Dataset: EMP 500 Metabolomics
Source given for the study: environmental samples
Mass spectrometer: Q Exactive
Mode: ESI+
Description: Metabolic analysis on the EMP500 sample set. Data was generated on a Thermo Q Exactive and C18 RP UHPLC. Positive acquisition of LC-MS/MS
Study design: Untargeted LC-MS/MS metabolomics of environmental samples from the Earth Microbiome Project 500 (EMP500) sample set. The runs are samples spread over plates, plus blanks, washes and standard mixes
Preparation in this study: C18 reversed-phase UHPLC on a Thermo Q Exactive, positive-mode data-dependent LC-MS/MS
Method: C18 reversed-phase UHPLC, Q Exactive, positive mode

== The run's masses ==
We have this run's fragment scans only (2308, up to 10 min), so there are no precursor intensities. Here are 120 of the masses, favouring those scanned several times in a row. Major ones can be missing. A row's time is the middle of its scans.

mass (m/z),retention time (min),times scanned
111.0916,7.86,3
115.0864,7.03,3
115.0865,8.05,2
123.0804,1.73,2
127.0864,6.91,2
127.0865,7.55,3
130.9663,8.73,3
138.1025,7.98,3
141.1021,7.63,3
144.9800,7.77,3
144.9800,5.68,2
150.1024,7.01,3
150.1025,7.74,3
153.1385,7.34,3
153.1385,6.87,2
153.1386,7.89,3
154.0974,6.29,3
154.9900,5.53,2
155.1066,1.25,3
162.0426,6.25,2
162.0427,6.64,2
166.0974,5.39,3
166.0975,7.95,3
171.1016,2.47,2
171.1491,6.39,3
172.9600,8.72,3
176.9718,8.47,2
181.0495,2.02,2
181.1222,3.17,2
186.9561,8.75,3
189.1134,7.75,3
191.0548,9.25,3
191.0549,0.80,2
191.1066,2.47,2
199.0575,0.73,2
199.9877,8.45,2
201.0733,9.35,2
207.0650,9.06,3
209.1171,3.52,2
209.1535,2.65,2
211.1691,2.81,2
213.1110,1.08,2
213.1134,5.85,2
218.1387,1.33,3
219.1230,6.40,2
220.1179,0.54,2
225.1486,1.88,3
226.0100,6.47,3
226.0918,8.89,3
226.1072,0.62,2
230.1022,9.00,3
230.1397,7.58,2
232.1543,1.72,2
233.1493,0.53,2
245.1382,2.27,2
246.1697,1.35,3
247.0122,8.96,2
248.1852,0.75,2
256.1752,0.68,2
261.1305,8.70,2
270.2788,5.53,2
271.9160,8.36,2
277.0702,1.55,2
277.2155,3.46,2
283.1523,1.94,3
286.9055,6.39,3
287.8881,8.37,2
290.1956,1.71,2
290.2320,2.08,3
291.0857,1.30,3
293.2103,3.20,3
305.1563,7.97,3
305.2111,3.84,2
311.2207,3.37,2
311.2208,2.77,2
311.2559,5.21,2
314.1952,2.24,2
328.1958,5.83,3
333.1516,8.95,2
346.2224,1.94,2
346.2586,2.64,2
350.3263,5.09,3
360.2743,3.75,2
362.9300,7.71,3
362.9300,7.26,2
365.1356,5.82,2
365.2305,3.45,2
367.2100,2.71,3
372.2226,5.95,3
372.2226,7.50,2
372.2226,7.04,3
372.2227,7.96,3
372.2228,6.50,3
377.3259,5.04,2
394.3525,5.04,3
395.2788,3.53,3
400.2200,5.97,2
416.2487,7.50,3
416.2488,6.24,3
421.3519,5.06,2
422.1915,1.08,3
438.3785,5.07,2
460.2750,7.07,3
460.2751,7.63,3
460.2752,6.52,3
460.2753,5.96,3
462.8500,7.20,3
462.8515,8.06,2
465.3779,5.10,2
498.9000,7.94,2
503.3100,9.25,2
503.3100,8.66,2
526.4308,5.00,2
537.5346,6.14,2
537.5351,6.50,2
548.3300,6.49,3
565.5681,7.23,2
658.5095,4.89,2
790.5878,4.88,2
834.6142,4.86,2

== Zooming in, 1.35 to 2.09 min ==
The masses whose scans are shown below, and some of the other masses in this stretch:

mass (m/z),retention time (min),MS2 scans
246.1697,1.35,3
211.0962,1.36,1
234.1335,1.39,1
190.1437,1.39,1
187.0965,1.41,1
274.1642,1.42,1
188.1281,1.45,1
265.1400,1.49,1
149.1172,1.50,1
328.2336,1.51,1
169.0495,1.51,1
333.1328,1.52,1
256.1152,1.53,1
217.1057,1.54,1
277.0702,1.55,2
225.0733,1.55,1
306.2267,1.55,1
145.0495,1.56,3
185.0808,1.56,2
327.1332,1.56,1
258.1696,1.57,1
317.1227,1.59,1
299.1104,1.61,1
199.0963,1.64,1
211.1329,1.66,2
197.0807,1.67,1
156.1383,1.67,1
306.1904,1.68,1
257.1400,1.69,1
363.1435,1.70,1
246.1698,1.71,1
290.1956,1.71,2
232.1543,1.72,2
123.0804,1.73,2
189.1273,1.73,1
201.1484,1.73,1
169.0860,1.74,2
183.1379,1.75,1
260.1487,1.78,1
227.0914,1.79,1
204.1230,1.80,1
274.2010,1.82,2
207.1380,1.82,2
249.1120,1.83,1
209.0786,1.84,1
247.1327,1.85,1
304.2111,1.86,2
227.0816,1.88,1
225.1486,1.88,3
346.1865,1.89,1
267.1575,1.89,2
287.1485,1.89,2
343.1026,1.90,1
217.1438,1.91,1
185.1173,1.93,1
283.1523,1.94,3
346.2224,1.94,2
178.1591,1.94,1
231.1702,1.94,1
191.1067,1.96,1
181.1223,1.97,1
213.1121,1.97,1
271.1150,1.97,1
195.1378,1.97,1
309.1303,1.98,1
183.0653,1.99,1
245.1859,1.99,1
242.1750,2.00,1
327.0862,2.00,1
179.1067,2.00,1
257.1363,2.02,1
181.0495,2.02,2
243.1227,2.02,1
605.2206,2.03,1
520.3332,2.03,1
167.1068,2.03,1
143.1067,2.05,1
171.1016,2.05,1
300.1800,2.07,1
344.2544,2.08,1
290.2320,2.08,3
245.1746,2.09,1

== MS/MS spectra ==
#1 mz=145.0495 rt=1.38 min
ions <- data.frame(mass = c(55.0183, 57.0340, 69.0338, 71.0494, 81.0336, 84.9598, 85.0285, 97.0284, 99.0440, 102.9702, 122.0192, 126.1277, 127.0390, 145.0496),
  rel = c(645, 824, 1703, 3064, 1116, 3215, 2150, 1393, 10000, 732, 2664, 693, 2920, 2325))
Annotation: Best ion formula, uncertain: C6H9O4+. (p = 0.88).
Assigned peaks: 145.0496: C6H9O4+ precursor; 127.0390: C6H7O3+; 99.0440: C5H7O2+; 97.0284: C5H5O2+; 85.0285: C4H5O2+; 81.0336: C5H5O+; 71.0494: C4H7O+; 69.0338: C4H5O+; 57.0340: C3H5O+; 55.0183: C3H3O+

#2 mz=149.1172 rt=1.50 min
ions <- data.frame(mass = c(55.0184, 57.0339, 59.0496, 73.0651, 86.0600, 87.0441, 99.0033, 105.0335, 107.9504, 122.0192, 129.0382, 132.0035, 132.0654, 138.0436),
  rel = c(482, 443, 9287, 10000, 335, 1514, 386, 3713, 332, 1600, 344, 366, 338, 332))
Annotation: Likely formula C7H16O3 ([M+H]+, ion C7H17O3+). (p = 0.95). Class: Organooxygen compounds.
Assigned peaks: 87.0441: C4H7O2+; 73.0651: C4H9O+; 59.0496: C3H7O+; 57.0339: C3H5O+; 55.0184: C3H3O+

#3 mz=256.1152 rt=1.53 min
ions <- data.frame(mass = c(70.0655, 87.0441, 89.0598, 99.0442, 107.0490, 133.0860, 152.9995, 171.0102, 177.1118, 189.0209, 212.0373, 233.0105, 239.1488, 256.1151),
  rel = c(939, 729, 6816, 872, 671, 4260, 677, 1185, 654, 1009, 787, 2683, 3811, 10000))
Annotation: Best ion formula, uncertain: C10H19NNaO5+. (p = 0.87).
Assigned peaks: 256.1151: C10H19NNaO5+ precursor; 177.1118: C8H17O4+; 133.0860: C6H13O3+; 107.0490: C7H7O+; 99.0442: C5H7O2+; 89.0598: C4H9O2+; 87.0441: C4H7O2+; 70.0655: C4H8N+
Possible structures for C10H19NO5 [M+Na]+ (probability): Hopantenic acid, CC(C)(CO)C(O)C(=O)NCCCC(=O)O (0.10); none of these (0.90)

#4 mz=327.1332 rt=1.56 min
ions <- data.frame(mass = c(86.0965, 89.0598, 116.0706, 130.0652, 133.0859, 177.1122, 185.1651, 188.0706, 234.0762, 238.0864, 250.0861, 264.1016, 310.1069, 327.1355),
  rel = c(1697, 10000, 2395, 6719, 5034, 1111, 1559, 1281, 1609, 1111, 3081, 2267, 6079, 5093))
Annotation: Likely formula C18H18N2O4 ([M+H]+, ion C18H19N2O4+). (p = 0.82).
Assigned peaks: 327.1355: C18H19N2O4+ precursor; 310.1069: C18H16NO4+; 264.1016: C17H14NO2+; 250.0861: C16H12NO2+; 238.0864: C15H12NO2+; 234.0762: C12H12NO4+; 188.0706: C11H10NO2+; 130.0652: C9H8N+; 116.0706: C5H10NO2+; 86.0965: C5H12N+
Possible structures for C18H18N2O4 [M+H]+ (probability): O=C(O)C1CC2c3ccccc3NC2C(c2ccc(O)c(O)c2)N1 (0.44); none of these (0.56)

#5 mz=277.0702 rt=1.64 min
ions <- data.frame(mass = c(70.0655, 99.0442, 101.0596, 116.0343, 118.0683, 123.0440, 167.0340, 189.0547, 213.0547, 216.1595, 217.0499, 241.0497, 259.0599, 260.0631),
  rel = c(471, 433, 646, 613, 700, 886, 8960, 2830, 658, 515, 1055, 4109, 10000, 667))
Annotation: Likely formula C14H12O6 ([M+H]+, ion C14H13O6+). (p = 0.94).
Assigned peaks: 259.0599: C14H11O5+; 241.0497: C14H9O4+; 217.0499: C12H9O4+; 213.0547: C13H9O3+; 189.0547: C11H9O3+; 167.0340: C8H7O4+; 123.0440: C7H7O2+; 99.0442: C5H7O2+

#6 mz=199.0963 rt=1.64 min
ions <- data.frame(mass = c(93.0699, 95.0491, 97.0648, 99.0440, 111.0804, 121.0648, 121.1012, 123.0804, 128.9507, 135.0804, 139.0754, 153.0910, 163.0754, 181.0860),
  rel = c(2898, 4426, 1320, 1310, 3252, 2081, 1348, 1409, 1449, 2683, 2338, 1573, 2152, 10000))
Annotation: Likely formula C10H14O4 ([M+H]+, ion C10H15O4+). (p = 0.86).
Assigned peaks: 181.0860: C10H13O3+; 163.0754: C10H11O2+; 153.0910: C9H13O2+; 139.0754: C8H11O2+; 135.0804: C9H11O+; 123.0804: C8H11O+; 121.1012: C9H13+; 121.0648: C8H9O+; 111.0804: C7H11O+; 99.0440: C5H7O2+; 97.0648: C6H9O+; 95.0491: C6H7O+; 93.0699: C7H9+

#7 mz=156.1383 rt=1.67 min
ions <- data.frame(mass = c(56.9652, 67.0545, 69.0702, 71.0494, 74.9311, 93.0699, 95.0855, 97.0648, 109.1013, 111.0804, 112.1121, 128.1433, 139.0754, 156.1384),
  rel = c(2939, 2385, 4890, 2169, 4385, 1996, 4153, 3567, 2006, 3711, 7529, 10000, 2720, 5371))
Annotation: Likely formula C9H17NO ([M+H]+, ion C9H18NO+). (p = 0.71).
Assigned peaks: 156.1384: C9H18NO+ precursor; 128.1433: C8H18N+; 112.1121: C7H14N+; 111.0804: C7H11O+; 109.1013: C8H13+; 97.0648: C6H9O+; 95.0855: C7H11+; 93.0699: C7H9+; 71.0494: C4H7O+; 69.0702: C5H9+; 67.0545: C5H7+

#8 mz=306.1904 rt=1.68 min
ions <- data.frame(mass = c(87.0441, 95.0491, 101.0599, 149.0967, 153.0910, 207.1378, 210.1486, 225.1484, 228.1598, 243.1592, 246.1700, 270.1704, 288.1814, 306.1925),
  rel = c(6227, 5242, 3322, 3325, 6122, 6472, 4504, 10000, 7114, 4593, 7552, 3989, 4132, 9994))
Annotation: The ion is C14H28NO6+. (p = 0.95).
Assigned peaks: 306.1925: C14H28NO6+ precursor; 288.1814: C14H26NO5+; 270.1704: C14H24NO4+; 246.1700: C12H24NO4+; 243.1592: C13H23O4+; 228.1598: C12H22NO3+; 225.1484: C13H21O3+; 210.1486: C12H20NO2+; 207.1378: C13H19O2+; 153.0910: C9H13O2+; 149.0967: C10H13O+; 101.0599: C5H9O2+; 95.0491: C6H7O+; 87.0441: C4H7O2+

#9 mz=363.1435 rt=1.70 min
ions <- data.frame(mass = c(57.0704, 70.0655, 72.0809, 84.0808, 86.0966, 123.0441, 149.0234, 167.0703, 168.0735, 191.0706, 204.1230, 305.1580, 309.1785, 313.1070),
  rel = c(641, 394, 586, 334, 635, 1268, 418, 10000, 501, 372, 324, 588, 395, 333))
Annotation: Likely formula C19H22O7 ([M+H]+, ion C19H23O7+). (p = 0.92).
Assigned peaks: 167.0703: C9H11O3+; 149.0234: C8H5O3+; 123.0441: C7H7O2+; 57.0704: C4H9+

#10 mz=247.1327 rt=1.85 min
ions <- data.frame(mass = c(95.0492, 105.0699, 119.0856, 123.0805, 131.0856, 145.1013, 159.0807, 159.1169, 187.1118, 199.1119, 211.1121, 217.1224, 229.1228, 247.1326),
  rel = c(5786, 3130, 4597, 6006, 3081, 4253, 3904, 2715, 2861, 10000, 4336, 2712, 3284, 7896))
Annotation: The ion is C15H19O3+. (p = 1.00).
Assigned peaks: 247.1326: C15H19O3+ precursor; 229.1228: C15H17O2+; 217.1224: C14H17O2+; 211.1121: C15H15O+; 199.1119: C14H15O+; 187.1118: C13H15O+; 159.1169: C12H15+; 159.0807: C11H11O+; 145.1013: C11H13+; 131.0856: C10H11+; 123.0805: C8H11O+; 119.0856: C9H11+; 105.0699: C8H9+; 95.0492: C6H7O+

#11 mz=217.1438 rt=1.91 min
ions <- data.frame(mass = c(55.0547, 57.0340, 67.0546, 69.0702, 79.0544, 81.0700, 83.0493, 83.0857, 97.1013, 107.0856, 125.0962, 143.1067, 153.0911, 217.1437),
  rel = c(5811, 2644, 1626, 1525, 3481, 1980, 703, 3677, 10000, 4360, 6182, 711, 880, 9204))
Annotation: The ion is C11H21O4+. (p = 1.00).
Assigned peaks: 217.1437: C11H21O4+ precursor; 153.0911: C9H13O2+; 143.1067: C8H15O2+; 125.0962: C8H13O+; 107.0856: C8H11+; 97.1013: C7H13+; 83.0857: C6H11+; 83.0493: C5H7O+; 81.0700: C6H9+; 79.0544: C6H7+; 69.0702: C5H9+; 67.0546: C5H7+; 57.0340: C3H5O+; 55.0547: C4H7+

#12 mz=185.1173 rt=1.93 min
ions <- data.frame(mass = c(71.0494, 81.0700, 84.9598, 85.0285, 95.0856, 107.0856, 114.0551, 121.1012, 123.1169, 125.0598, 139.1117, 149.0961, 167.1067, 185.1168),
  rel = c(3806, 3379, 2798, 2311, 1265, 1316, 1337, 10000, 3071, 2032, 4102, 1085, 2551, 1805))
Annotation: The ion is C10H17O3+. (p = 1.00).
Assigned peaks: 185.1168: C10H17O3+ precursor; 167.1067: C10H15O2+; 149.0961: C10H13O+; 139.1117: C9H15O+; 125.0598: C7H9O2+; 123.1169: C9H15+; 121.1012: C9H13+; 107.0856: C8H11+; 95.0856: C7H11+; 85.0285: C4H5O2+; 81.0700: C6H9+; 71.0494: C4H7O+

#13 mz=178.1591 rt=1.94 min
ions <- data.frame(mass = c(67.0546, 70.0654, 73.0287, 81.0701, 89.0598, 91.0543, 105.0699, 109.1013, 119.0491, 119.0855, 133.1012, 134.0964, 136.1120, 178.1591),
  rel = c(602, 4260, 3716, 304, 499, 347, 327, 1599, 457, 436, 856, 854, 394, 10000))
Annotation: The ion is C12H20N+. (p = 0.99).
Assigned peaks: 178.1591: C12H20N+ precursor; 136.1120: C9H14N+; 134.0964: C9H12N+; 133.1012: C10H13+; 119.0855: C9H11+; 109.1013: C8H13+; 105.0699: C8H9+; 91.0543: C7H7+; 81.0701: C6H9+; 70.0654: C4H8N+; 67.0546: C5H7+

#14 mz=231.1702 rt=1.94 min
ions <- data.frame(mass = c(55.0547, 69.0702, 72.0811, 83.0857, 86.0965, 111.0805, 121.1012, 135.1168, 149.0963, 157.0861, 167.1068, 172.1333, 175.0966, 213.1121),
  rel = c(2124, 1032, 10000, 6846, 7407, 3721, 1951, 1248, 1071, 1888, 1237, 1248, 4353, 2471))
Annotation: Likely formula C11H22N2O3 ([M+H]+, ion C11H23N2O3+). (p = 0.85). Class: Carboxylic acids and derivatives.
Assigned peaks: 172.1333: C9H18NO2+; 167.1068: C10H15O2+; 157.0861: C8H13O3+; 149.0963: C10H13O+; 135.1168: C10H15+; 121.1012: C9H13+; 111.0805: C7H11O+; 86.0965: C5H12N+; 83.0857: C6H11+; 72.0811: C4H10N+; 69.0702: C5H9+; 55.0547: C4H7+

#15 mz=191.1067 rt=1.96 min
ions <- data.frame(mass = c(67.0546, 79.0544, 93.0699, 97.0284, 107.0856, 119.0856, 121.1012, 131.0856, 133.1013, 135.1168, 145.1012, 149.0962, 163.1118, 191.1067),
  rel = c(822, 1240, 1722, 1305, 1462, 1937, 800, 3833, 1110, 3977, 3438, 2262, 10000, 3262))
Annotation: The ion is C12H15O2+. (p = 1.00).
Assigned peaks: 191.1067: C12H15O2+ precursor; 163.1118: C11H15O+; 149.0962: C10H13O+; 145.1012: C11H13+; 135.1168: C10H15+; 133.1013: C10H13+; 131.0856: C10H11+; 121.1012: C9H13+; 119.0856: C9H11+; 107.0856: C8H11+; 97.0284: C5H5O2+; 93.0699: C7H9+; 79.0544: C6H7+; 67.0546: C5H7+

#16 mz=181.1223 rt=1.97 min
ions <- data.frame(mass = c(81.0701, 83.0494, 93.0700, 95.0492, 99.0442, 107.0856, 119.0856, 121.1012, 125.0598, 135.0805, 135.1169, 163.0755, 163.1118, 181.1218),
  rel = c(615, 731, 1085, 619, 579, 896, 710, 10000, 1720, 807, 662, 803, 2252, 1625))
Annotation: The ion is C11H17O2+. (p = 1.00).
Assigned peaks: 181.1218: C11H17O2+ precursor; 163.1118: C11H15O+; 135.1169: C10H15+; 135.0805: C9H11O+; 125.0598: C7H9O2+; 121.1012: C9H13+; 119.0856: C9H11+; 107.0856: C8H11+; 99.0442: C5H7O2+; 95.0492: C6H7O+; 93.0700: C7H9+; 83.0494: C5H7O+; 81.0701: C6H9+

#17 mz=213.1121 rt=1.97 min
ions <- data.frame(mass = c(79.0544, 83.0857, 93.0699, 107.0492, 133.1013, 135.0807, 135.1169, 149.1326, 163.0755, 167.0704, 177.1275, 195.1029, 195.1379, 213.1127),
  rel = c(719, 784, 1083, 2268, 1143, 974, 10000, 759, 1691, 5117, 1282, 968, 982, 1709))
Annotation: Likely formula C11H16O4 ([M+H]+, ion C11H17O4+). (p = 0.90).
Assigned peaks: 213.1127: C11H17O4+ precursor; 167.0704: C9H11O3+; 163.0755: C10H11O2+; 135.1169: C10H15+; 135.0807: C9H11O+; 133.1013: C10H13+; 107.0492: C7H7O+; 93.0699: C7H9+; 83.0857: C6H11+; 79.0544: C6H7+
Possible structures for C11H16O4 [M+H]+ (probability): 4-(3-hydroxypropyl)-2,6-dimethoxyphenol, COc1cc(CCCO)cc(OC)c1O (0.15); none of these (0.85)

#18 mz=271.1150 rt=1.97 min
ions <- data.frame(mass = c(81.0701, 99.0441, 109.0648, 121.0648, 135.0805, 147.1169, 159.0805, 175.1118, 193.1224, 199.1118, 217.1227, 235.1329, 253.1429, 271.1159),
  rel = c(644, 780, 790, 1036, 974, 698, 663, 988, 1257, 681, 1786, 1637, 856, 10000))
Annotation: The ion is C11H20NaO6+. Another ion of the same compound would help confirm this. (p = 0.98).
Assigned peaks: 271.1159: C11H20NaO6+ precursor; 135.0805: C9H11O+; 121.0648: C8H9O+; 109.0648: C7H9O+; 99.0441: C5H7O2+; 81.0701: C6H9+

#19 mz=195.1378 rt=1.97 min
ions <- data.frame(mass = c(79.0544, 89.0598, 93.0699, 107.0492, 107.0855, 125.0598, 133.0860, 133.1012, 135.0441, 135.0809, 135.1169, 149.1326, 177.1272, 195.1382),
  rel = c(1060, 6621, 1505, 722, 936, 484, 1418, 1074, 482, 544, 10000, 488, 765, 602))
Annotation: The ion is C12H19O2+. (p = 1.00).
Assigned peaks: 195.1382: C12H19O2+ precursor; 177.1272: C12H17O+; 149.1326: C11H17+; 135.1169: C10H15+; 135.0809: C9H11O+; 133.1012: C10H13+; 125.0598: C7H9O2+; 107.0855: C8H11+; 107.0492: C7H7O+; 93.0699: C7H9+; 79.0544: C6H7+

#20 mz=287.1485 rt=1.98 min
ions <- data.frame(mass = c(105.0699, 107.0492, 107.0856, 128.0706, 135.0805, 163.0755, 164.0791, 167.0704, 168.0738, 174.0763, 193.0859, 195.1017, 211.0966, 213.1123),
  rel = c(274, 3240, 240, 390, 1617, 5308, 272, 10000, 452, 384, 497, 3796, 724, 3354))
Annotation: Likely formula C14H22O6 ([M+H]+, ion C14H23O6+). (p = 0.86).
Assigned peaks: 213.1123: C11H17O4+; 211.0966: C11H15O4+; 195.1017: C11H15O3+; 193.0859: C11H13O3+; 167.0704: C9H11O3+; 135.0805: C9H11O+; 107.0492: C7H7O+
Possible structures for C14H22O6 [M+H]+ (probability): COc1cc(CCCO)cc(OC)c1OC(CO)CO (0.14); none of these (0.86)

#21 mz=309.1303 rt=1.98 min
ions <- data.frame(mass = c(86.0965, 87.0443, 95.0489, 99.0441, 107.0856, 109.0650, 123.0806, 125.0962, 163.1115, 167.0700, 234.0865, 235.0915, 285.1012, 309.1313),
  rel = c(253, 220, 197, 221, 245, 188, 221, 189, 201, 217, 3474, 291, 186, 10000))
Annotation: Likely formula C14H22O6 ([M+Na]+, ion C14H22NaO6+). (p = 0.94). Class: Benzene and substituted derivatives.
Assigned peaks: 309.1313: C14H22NaO6+ precursor; 234.0865: C11H15NaO4+•; 167.0700: C9H11O3+; 163.1115: C11H15O+; 125.0962: C8H13O+; 123.0806: C8H11O+; 109.0650: C7H9O+; 107.0856: C8H11+; 99.0441: C5H7O2+; 95.0489: C6H7O+; 87.0443: C4H7O2+
Possible structures for C14H22O6 [M+Na]+ (probability): COc1cc(CCCO)cc(OC)c1OC(CO)CO (0.34); none of these (0.66)

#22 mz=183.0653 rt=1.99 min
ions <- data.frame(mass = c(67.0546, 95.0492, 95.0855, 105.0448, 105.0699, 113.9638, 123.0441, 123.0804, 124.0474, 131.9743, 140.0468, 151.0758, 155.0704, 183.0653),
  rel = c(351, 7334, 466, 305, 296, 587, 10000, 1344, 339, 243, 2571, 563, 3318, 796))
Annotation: Likely formula C9H10O4 ([M+H]+, ion C9H11O4+). (p = 0.96).
Assigned peaks: 183.0653: C9H11O4+ precursor; 155.0704: C8H11O3+; 140.0468: C7H8O3+•; 123.0441: C7H7O2+; 95.0855: C7H11+; 95.0492: C6H7O+
Possible structures for C9H10O4 [M+H]+ (probability): Syringaldehyde, COc1cc(C=O)cc(OC)c1O (0.29); 5-hydroxy-2,4-dimethoxybenzaldehyde, COc1cc(OC)c(C=O)cc1O (0.03); 4-hydroxy-2,5-dimethoxybenzaldehyde, COc1cc(C=O)c(OC)cc1O (0.03); none of these (0.65)

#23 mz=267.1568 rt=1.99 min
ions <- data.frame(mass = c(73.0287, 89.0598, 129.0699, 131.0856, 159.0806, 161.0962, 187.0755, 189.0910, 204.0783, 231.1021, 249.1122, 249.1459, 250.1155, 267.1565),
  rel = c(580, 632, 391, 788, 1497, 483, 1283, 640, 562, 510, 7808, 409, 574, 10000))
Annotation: Best ion formula, uncertain: C13H24NaO4+. This scan alone may not settle the call.

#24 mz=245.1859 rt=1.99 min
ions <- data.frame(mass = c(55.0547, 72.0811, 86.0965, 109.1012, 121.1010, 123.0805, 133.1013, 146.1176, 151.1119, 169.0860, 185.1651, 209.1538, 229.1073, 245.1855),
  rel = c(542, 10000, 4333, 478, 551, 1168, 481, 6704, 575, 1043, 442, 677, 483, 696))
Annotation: Likely formula C12H24N2O3 ([M+H]+, ion C12H25N2O3+). (p = 0.94). Class: Carboxylic acids and derivatives.
Assigned peaks: 245.1855: C12H25N2O3+ precursor; 185.1651: C10H21N2O+; 151.1119: C10H15O+; 146.1176: C7H16NO2+; 133.1013: C10H13+; 123.0805: C8H11O+; 121.1010: C9H13+; 109.1012: C8H13+; 86.0965: C5H12N+; 72.0811: C4H10N+; 55.0547: C4H7+
Possible structures for C12H24N2O3 [M+H]+ (probability): COC(=O)C(CC(C)C)NC(=O)C(N)C(C)C (0.17); none of these (0.83)

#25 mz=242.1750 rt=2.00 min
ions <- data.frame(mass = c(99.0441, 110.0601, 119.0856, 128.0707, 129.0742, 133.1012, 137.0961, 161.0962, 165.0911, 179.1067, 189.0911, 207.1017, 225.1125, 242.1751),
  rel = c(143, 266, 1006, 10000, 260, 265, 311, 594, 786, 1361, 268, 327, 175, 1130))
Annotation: Best ion formula, uncertain: C13H24NO3+. (p = 0.51).
Assigned peaks: 242.1751: C13H24NO3+ precursor; 179.1067: C11H15O2+; 165.0911: C10H13O2+; 161.0962: C11H13O+; 128.0707: C6H10NO2+; 119.0856: C9H11+

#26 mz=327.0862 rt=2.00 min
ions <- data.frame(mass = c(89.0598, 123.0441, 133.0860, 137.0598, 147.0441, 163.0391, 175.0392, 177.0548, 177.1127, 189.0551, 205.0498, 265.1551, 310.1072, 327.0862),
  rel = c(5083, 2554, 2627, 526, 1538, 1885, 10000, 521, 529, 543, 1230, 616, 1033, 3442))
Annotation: The ion is C18H15O6+. (p = 1.00).
Assigned peaks: 327.0862: C18H15O6+ precursor; 205.0498: C11H9O4+; 189.0551: C11H9O3+; 177.0548: C10H9O3+; 175.0392: C10H7O3+; 163.0391: C9H7O3+; 147.0441: C9H7O2+; 137.0598: C8H9O2+; 123.0441: C7H7O2+

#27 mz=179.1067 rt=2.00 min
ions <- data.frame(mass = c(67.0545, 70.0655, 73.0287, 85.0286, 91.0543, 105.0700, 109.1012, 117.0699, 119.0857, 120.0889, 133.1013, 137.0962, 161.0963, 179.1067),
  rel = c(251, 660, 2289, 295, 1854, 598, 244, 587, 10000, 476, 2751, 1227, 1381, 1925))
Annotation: The ion is C11H15O2+. (p = 1.00).
Assigned peaks: 179.1067: C11H15O2+ precursor; 161.0963: C11H13O+; 137.0962: C9H13O+; 133.1013: C10H13+; 119.0857: C9H11+; 117.0699: C9H9+; 105.0700: C8H9+; 91.0543: C7H7+; 73.0287: C3H5O2+

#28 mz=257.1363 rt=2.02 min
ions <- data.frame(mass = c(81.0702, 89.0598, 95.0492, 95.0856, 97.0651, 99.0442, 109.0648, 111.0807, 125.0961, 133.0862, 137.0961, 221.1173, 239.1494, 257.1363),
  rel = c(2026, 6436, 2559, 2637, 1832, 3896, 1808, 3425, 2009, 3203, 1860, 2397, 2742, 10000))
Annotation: Likely formula C11H22O5 ([M+Na]+, ion C11H22NaO5+). Another ion of the same compound would help confirm this. (p = 0.86).
Assigned peaks: 257.1363: C11H22NaO5+ precursor; 137.0961: C9H13O+; 133.0862: C6H13O3+; 125.0961: C8H13O+; 111.0807: C7H11O+; 109.0648: C7H9O+; 99.0442: C5H7O2+; 97.0651: C6H9O+; 95.0856: C7H11+; 95.0492: C6H7O+; 89.0598: C4H9O2+; 81.0702: C6H9+

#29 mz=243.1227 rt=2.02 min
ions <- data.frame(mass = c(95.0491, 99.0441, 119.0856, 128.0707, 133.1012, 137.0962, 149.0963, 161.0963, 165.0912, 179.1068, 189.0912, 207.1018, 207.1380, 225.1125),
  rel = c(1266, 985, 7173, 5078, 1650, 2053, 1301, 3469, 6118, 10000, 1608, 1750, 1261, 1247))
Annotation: Likely formula C12H18O5 ([M+H]+, ion C12H19O5+). (p = 0.86).
Assigned peaks: 225.1125: C12H17O4+; 207.1018: C12H15O3+; 189.0912: C12H13O2+; 179.1068: C11H15O2+; 165.0912: C10H13O2+; 161.0963: C11H13O+; 149.0963: C10H13O+; 137.0962: C9H13O+; 133.1012: C10H13+; 119.0856: C9H11+; 99.0441: C5H7O2+; 95.0491: C6H7O+

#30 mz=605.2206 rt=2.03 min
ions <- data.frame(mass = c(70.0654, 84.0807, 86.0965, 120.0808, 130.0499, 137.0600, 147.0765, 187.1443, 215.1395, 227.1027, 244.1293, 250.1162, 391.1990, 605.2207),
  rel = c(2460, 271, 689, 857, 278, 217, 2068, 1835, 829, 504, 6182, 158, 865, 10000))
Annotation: Fragments with one fitting formula: 147.0765 C5H11N2O3+, 120.0808 C8H10N+, 86.0965 C5H12N+, 70.0654 C4H8N+. Possible markers: 70.0654 (proline immonium). Formula: undetermined. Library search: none.

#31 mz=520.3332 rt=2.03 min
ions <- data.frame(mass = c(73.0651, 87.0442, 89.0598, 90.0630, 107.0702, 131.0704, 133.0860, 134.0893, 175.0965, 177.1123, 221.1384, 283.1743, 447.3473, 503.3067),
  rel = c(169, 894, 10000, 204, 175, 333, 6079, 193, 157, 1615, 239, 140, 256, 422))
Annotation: C22H46O12, seen as [M+NH4]+. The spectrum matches undecaethylene glycol, C(COCCOCCOCCO)OCCOCCOCCOCCOCCOCCOCCO (MSI level 2). Compound class: Organic oxygen compounds / Organooxygen compounds.
Assigned peaks: 503.3067: C22H47O12+; 221.1384: C10H21O5+ (piece *CCOCCOCCOCCOCCO); 177.1123: C8H17O4+ (piece *CCOCCOCCOCCO); 175.0965: C8H15O4+; 133.0860: C6H13O3+ (piece *CCOCCOCCO); 131.0704: C6H11O3+; 89.0598: C4H9O2+ (piece *CCOCCO); 87.0442: C4H7O2+; 73.0651: C4H9O+

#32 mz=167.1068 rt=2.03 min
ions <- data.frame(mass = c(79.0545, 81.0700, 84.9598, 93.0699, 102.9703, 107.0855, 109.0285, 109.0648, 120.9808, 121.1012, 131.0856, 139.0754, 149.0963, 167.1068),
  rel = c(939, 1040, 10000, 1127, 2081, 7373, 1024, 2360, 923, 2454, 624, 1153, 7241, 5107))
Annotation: The ion is C10H15O2+. (p = 1.00).
Assigned peaks: 167.1068: C10H15O2+ precursor; 149.0963: C10H13O+; 139.0754: C8H11O2+; 131.0856: C10H11+; 121.1012: C9H13+; 109.0648: C7H9O+; 109.0285: C6H5O2+; 107.0855: C8H11+; 93.0699: C7H9+; 81.0700: C6H9+; 79.0545: C6H7+

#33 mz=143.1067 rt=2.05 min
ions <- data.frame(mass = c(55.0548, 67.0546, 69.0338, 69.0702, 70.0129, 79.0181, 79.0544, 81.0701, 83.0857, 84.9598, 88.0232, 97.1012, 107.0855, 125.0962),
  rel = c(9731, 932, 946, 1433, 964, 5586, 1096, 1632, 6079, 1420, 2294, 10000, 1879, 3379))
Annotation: The ion is C8H15O2+. (p = 1.00).
Assigned peaks: 125.0962: C8H13O+; 107.0855: C8H11+; 97.1012: C7H13+; 83.0857: C6H11+; 81.0701: C6H9+; 79.0544: C6H7+; 69.0702: C5H9+; 69.0338: C4H5O+; 67.0546: C5H7+; 55.0548: C4H7+

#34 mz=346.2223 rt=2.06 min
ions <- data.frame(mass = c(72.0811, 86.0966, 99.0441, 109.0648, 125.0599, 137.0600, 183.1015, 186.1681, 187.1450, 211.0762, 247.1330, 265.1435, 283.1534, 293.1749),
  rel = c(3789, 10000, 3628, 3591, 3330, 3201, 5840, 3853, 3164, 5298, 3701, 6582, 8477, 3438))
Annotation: The ion is C17H32NO6+. (p = 0.99).
Assigned peaks: 293.1749: C17H25O4+; 283.1534: C15H23O5+; 265.1435: C15H21O4+; 247.1330: C15H19O3+; 183.1015: C10H15O3+; 137.0600: C8H9O2+; 125.0599: C7H9O2+; 109.0648: C7H9O+; 99.0441: C5H7O2+

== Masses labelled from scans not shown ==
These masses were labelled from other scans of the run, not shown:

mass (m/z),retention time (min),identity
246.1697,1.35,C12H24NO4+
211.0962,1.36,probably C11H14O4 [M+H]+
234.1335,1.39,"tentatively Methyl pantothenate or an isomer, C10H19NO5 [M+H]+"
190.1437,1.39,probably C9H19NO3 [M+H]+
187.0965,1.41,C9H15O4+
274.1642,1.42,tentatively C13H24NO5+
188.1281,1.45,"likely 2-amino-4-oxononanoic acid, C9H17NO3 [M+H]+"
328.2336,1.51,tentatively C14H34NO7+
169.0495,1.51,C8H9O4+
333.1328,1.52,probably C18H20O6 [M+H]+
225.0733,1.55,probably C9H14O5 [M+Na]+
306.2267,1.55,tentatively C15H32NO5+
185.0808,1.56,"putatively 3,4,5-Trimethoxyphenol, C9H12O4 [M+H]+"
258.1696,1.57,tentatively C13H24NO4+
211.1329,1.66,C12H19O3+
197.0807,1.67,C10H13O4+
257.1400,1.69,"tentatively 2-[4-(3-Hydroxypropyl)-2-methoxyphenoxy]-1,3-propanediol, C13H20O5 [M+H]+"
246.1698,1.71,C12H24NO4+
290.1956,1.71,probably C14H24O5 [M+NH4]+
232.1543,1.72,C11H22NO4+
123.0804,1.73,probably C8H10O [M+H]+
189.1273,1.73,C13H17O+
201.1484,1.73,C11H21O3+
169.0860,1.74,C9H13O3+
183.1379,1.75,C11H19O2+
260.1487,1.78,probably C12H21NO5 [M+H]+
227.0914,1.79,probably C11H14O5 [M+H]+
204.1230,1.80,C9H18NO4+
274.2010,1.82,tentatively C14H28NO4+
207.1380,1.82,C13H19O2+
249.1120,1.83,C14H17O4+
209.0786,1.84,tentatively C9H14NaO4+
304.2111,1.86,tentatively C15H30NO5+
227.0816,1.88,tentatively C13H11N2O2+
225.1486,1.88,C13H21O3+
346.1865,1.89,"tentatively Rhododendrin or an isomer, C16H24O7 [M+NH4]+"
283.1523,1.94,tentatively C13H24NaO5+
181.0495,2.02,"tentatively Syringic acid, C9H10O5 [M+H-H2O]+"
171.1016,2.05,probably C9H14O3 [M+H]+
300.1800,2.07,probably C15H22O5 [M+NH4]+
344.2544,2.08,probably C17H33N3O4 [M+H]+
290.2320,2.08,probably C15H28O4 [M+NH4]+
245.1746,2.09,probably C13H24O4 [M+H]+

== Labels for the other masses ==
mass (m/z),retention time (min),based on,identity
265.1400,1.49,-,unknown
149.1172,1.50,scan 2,probably C7H16O3 [M+H]+
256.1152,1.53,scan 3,tentatively C10H19NNaO5+
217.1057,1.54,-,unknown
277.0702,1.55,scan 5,probably C14H12O6 [M+H]+
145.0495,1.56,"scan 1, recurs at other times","tentatively C6H9O4+ (perhaps background, or a peak's tail)"
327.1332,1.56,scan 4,probably C18H18N2O4 [M+H]+
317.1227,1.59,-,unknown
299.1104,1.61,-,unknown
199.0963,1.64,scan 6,probably C10H14O4 [M+H]+
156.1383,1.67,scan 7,probably C9H17NO [M+H]+
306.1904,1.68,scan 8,C14H28NO6+
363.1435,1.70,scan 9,probably C19H22O7 [M+H]+
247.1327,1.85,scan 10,C15H19O3+
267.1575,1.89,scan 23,tentatively C13H24NaO4+
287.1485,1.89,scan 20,probably C14H22O6 [M+H]+
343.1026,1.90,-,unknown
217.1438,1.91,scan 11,C11H21O4+
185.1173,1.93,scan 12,C10H17O3+
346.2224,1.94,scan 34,C17H32NO6+
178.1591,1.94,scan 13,C12H20N+
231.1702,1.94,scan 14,probably C11H22N2O3 [M+H]+
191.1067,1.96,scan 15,C12H15O2+
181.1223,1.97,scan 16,C11H17O2+
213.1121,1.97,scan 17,probably C11H16O4 [M+H]+
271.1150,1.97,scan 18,probably C11H20NaO6+
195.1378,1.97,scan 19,C12H19O2+
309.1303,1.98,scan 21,probably C14H22O6 [M+Na]+
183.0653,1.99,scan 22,probably C9H10O4 [M+H]+
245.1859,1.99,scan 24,probably C12H24N2O3 [M+H]+
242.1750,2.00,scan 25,tentatively C13H24NO3+
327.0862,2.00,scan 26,C18H15O6+
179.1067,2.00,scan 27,C11H15O2+
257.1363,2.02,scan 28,probably C11H22O5 [M+Na]+
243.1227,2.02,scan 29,probably C12H18O5 [M+H]+
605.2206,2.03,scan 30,unknown
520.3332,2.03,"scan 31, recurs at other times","putatively undecaethylene glycol, C22H46O12 [M+NH4]+, usually a lab contaminant (perhaps background, or a peak's tail)"
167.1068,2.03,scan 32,C10H15O2+
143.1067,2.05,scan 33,C8H15O2+